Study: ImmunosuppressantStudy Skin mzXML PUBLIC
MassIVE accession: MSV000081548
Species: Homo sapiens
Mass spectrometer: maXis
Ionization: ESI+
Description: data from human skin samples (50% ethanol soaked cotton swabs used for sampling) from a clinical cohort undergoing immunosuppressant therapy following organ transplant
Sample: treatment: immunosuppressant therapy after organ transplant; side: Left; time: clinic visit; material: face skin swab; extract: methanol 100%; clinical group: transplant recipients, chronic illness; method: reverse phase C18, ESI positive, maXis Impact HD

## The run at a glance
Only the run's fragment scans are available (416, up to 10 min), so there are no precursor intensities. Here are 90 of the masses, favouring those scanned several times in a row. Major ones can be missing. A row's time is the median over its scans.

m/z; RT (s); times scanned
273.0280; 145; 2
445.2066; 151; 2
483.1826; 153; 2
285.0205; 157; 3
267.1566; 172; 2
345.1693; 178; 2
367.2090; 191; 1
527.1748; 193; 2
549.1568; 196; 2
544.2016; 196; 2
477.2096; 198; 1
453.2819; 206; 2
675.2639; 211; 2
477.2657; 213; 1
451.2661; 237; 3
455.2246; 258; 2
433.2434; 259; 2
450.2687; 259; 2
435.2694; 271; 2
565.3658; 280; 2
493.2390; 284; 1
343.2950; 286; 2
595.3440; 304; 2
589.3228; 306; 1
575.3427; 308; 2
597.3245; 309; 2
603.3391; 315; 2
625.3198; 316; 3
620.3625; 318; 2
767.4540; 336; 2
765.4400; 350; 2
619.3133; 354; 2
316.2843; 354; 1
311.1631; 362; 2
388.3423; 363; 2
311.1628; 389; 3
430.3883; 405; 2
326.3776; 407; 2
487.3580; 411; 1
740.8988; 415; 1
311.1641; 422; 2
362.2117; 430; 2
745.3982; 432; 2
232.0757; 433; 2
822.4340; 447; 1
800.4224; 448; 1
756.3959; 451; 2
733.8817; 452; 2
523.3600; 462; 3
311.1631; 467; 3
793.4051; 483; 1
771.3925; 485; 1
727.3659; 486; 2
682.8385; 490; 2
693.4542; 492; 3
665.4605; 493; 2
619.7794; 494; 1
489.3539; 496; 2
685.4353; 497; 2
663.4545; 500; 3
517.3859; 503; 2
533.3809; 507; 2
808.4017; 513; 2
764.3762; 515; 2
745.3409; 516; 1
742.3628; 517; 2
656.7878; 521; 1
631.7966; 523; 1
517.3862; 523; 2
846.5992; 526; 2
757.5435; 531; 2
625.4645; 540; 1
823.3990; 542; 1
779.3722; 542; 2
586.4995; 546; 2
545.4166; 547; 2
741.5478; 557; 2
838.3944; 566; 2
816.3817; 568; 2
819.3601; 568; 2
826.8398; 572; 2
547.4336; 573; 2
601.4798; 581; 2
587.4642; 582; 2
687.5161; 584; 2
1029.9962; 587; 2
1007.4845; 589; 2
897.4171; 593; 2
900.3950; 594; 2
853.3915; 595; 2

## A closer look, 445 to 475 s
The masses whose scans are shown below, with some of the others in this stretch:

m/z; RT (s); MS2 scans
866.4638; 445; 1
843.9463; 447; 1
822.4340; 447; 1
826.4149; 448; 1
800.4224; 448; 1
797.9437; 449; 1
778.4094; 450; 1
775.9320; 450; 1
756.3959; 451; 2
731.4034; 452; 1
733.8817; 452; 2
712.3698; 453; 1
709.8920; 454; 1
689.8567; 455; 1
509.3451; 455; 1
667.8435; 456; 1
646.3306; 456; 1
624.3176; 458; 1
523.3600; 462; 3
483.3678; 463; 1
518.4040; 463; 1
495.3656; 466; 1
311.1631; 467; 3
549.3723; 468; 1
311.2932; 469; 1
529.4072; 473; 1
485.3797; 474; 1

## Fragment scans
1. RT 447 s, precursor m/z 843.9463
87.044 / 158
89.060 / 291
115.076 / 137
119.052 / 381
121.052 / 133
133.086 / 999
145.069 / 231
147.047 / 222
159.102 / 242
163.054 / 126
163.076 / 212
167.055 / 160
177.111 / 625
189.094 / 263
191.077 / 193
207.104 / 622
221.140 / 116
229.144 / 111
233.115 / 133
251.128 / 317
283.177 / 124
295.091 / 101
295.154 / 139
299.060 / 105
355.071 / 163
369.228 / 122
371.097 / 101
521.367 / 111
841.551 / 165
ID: Small ions: 159.102 C8H15O3+, 89.060 C4H9O2+, 87.044 C4H7O2+.

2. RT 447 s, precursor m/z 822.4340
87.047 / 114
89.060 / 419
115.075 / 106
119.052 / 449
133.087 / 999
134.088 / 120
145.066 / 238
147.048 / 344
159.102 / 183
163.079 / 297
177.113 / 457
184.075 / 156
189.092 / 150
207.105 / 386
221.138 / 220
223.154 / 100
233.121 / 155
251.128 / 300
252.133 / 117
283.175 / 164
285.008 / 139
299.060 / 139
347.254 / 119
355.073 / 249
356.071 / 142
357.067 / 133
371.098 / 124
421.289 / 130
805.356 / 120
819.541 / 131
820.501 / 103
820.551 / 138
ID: Small ions: 89.060 C4H9O2+.

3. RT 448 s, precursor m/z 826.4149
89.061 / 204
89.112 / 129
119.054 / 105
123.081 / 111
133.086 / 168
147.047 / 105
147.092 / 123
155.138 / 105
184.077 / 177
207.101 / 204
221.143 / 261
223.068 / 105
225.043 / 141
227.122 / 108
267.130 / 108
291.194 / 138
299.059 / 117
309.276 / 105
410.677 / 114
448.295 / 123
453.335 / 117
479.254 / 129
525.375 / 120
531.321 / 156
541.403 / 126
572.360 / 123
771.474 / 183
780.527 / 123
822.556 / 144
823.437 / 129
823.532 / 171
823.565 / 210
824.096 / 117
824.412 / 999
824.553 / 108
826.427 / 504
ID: Small ions: 147.092 C9H11N2+, 123.081 C8H11O+.

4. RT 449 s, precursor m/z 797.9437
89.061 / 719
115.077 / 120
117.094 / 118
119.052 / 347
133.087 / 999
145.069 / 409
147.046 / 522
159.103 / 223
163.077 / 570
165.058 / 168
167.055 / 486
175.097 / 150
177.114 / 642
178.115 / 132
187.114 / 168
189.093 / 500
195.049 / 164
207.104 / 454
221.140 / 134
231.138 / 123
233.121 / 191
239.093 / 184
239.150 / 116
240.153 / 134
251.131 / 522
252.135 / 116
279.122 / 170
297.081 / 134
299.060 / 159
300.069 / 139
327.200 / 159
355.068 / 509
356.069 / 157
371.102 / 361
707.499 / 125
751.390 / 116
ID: Small ions: 159.103 C8H15O3+, 89.061 C4H9O2+.

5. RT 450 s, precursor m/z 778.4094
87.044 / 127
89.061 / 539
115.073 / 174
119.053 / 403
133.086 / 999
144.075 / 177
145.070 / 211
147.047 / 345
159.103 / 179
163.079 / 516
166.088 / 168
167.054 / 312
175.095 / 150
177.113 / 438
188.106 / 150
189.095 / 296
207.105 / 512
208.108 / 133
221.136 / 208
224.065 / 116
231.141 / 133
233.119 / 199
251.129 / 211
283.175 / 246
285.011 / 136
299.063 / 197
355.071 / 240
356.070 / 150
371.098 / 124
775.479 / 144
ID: Small ions: 87.044 C4H7O2+.

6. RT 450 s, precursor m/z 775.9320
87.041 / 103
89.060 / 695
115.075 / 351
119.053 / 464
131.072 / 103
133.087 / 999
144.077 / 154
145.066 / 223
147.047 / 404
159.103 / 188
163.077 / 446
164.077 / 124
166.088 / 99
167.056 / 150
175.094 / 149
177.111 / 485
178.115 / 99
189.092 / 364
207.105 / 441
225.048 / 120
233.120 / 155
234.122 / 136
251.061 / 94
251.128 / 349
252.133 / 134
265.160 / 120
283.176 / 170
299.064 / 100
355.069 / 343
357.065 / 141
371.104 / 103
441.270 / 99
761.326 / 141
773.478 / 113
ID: Small ions: 159.103 C8H15O3+, 89.060 C4H9O2+.

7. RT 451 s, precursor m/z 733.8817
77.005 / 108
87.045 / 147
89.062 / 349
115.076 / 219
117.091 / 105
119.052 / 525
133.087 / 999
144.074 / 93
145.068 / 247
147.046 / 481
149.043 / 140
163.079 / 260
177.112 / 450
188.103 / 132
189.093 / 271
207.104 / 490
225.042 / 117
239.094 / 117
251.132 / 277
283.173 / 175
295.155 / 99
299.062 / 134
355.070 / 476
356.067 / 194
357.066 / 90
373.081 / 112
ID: Small ions: 87.045 C4H7O2+.

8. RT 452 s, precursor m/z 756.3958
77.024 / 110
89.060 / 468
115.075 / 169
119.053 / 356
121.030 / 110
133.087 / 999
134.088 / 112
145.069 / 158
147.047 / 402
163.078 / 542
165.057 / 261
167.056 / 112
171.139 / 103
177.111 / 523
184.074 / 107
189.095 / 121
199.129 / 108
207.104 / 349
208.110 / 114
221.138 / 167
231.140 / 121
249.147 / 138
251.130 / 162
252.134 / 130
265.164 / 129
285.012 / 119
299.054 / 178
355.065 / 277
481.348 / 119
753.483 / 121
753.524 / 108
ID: Small ions: 89.060 C4H9O2+.

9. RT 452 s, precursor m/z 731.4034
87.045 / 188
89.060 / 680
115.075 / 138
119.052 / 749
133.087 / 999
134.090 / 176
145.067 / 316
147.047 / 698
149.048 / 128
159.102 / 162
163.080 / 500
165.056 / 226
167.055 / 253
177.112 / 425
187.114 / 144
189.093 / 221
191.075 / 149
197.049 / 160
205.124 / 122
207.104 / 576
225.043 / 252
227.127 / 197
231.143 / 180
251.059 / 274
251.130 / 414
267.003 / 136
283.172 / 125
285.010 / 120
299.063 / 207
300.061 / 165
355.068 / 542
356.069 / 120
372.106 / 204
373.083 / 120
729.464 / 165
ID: Tentative composition C32H68NaO12S2+. The call may need more than this one scan.
Peaks: m/z 87.045 C4H7O2+; m/z 89.060 C4H9O2+; m/z 115.075 C6H11O2+; m/z 119.052 C5H11OS+; m/z 145.067 C7H13OS+; m/z 159.102 C8H15O3+; m/z 167.055 C5H11O6+; m/z 187.114 C10H19OS+; m/z 191.075 C8H15O3S+; m/z 197.049 C6H13O5S+; m/z 207.104 C9H19O3S+; m/z 225.043 C7H13O6S+; m/z 251.059 C9H15O6S+; m/z 267.003 C4H11O11S+

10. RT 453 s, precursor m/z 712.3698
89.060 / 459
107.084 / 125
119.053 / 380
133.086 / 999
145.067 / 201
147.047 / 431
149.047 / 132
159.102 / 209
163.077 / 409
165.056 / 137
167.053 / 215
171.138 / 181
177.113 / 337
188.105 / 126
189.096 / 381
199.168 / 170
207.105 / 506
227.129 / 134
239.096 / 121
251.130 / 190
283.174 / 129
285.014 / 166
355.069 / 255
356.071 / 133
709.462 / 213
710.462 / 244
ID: Small ions: 159.102 C8H15O3+, 89.060 C4H9O2+.

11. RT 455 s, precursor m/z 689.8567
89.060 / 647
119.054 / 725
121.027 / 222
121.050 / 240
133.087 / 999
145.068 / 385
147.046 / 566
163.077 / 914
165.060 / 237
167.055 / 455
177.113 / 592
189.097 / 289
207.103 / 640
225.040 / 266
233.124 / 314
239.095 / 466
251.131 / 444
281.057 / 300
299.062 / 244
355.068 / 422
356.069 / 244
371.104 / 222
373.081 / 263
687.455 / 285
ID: Small ions: 89.060 C4H9O2+.

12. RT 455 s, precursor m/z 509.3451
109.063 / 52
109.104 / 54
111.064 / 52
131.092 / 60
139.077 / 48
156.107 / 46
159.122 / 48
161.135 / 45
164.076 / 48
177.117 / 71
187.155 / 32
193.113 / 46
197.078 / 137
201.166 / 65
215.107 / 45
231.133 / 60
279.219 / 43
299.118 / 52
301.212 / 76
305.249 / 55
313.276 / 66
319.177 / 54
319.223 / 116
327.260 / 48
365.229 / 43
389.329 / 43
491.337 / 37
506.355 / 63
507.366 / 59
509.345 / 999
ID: Tentative composition C29H49O7+. This scan alone may not settle the call.

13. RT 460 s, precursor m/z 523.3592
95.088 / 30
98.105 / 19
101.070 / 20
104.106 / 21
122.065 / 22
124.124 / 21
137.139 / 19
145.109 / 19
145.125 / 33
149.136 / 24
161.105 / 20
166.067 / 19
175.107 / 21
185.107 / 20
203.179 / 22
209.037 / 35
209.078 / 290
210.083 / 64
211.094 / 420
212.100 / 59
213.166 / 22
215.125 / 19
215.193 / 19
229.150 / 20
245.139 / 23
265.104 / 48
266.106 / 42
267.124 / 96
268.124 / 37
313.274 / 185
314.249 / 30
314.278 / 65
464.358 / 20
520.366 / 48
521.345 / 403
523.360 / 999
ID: Tentative composition C28H52NaO7+.
Peaks: m/z 203.179 C15H23+; m/z 209.078 C9H14NaO4+; m/z 211.094 C9H16NaO4+; m/z 215.125 C9H20NaO4+; m/z 245.139 C12H21O5+; m/z 265.104 C12H18NaO5+; m/z 267.124 C14H19O5+; m/z 313.274 C19H37O3+; m/z 523.360 C28H52NaO7+ (precursor)

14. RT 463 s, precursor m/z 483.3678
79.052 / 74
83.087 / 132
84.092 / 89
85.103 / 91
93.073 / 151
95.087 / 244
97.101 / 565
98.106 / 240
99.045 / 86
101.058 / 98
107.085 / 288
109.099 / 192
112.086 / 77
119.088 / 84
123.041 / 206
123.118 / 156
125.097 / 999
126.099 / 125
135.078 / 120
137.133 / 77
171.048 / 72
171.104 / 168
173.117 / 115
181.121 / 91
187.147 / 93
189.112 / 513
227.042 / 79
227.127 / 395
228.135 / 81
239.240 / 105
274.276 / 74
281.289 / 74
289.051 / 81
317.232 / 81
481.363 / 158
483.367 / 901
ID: Tentative composition C28H51O6+. Possibly formed in the source.
Peaks: m/z 83.087 C6H11+; m/z 95.087 C7H11+; m/z 97.101 C7H13+; m/z 99.045 C5H7O2+; m/z 107.085 C8H11+; m/z 125.097 C8H13O+; m/z 137.133 C10H17+; m/z 173.117 C9H17O3+; m/z 189.112 C9H17O4+; m/z 227.127 C12H19O4+; m/z 317.232 C17H33O5+

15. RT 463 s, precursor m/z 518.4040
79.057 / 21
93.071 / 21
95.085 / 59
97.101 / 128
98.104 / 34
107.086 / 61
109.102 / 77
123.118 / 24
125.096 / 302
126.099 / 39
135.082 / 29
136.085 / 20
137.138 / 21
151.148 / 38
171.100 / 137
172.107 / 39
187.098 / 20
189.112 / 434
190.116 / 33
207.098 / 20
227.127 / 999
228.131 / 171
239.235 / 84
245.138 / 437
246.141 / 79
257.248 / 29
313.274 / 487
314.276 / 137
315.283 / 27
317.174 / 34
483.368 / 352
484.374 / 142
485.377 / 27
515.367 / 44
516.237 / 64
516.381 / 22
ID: Tentative composition C28H56NO7+.
Peaks: m/z 95.085 C7H11+; m/z 97.101 C7H13+; m/z 107.086 C8H11+; m/z 109.102 C8H13+; m/z 125.096 C8H13O+; m/z 189.112 C9H17O4+; m/z 227.127 C12H19O4+; m/z 245.138 C12H21O5+; m/z 313.274 C19H37O3+; m/z 483.368 C28H51O6+

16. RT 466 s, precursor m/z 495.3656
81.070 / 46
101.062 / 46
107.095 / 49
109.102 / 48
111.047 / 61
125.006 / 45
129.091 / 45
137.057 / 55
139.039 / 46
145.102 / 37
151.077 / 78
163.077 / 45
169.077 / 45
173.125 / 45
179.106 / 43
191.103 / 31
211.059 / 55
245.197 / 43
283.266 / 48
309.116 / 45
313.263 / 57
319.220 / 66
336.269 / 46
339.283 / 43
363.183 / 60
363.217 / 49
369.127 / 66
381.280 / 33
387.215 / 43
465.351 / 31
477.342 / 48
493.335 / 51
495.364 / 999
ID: Ion formula C27H52NaO6+; adduct and structure open. Another ion of the same compound would help confirm this.

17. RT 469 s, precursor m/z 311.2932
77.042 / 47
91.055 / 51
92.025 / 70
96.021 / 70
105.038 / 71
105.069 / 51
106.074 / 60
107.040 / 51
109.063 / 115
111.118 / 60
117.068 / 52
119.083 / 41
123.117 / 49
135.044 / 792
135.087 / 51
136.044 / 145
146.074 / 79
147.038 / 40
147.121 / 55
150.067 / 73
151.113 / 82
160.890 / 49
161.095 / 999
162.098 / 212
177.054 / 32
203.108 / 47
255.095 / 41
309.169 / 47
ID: Ion formula C20H39O2+; adduct and structure open. This scan alone may not settle the call.

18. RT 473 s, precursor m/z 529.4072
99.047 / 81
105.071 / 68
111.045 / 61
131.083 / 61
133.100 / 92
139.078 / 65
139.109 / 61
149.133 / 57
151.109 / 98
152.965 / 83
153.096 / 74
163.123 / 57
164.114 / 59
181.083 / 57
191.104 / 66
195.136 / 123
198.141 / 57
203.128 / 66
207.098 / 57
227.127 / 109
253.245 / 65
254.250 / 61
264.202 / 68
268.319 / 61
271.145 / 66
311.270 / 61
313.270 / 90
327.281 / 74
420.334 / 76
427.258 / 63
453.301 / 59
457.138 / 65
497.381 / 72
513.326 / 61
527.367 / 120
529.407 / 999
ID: Tentative composition C28H58NaO7+. Another ion of the same compound would help confirm this.

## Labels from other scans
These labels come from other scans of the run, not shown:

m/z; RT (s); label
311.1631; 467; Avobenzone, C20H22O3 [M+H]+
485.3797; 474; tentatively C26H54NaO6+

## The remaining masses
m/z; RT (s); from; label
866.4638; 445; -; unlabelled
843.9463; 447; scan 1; unlabelled
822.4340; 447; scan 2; unlabelled
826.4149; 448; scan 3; unlabelled
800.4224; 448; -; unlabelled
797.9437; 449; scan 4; unlabelled
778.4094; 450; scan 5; unlabelled
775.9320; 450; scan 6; unlabelled
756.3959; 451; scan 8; unlabelled
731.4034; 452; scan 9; tentatively C32H68NaO12S2+
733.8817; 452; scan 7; unlabelled
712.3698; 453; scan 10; unlabelled
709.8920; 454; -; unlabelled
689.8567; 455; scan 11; unlabelled
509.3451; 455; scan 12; tentatively C29H49O7+
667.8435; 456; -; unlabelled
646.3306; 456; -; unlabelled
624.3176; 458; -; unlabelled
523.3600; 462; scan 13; tentatively C28H52NaO7+
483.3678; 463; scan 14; tentatively C28H51O6+
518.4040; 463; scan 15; tentatively C28H56NO7+
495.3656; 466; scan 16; probably C27H52NaO6+
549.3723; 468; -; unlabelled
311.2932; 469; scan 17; probably C20H39O2+
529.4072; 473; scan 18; tentatively C28H58NaO7+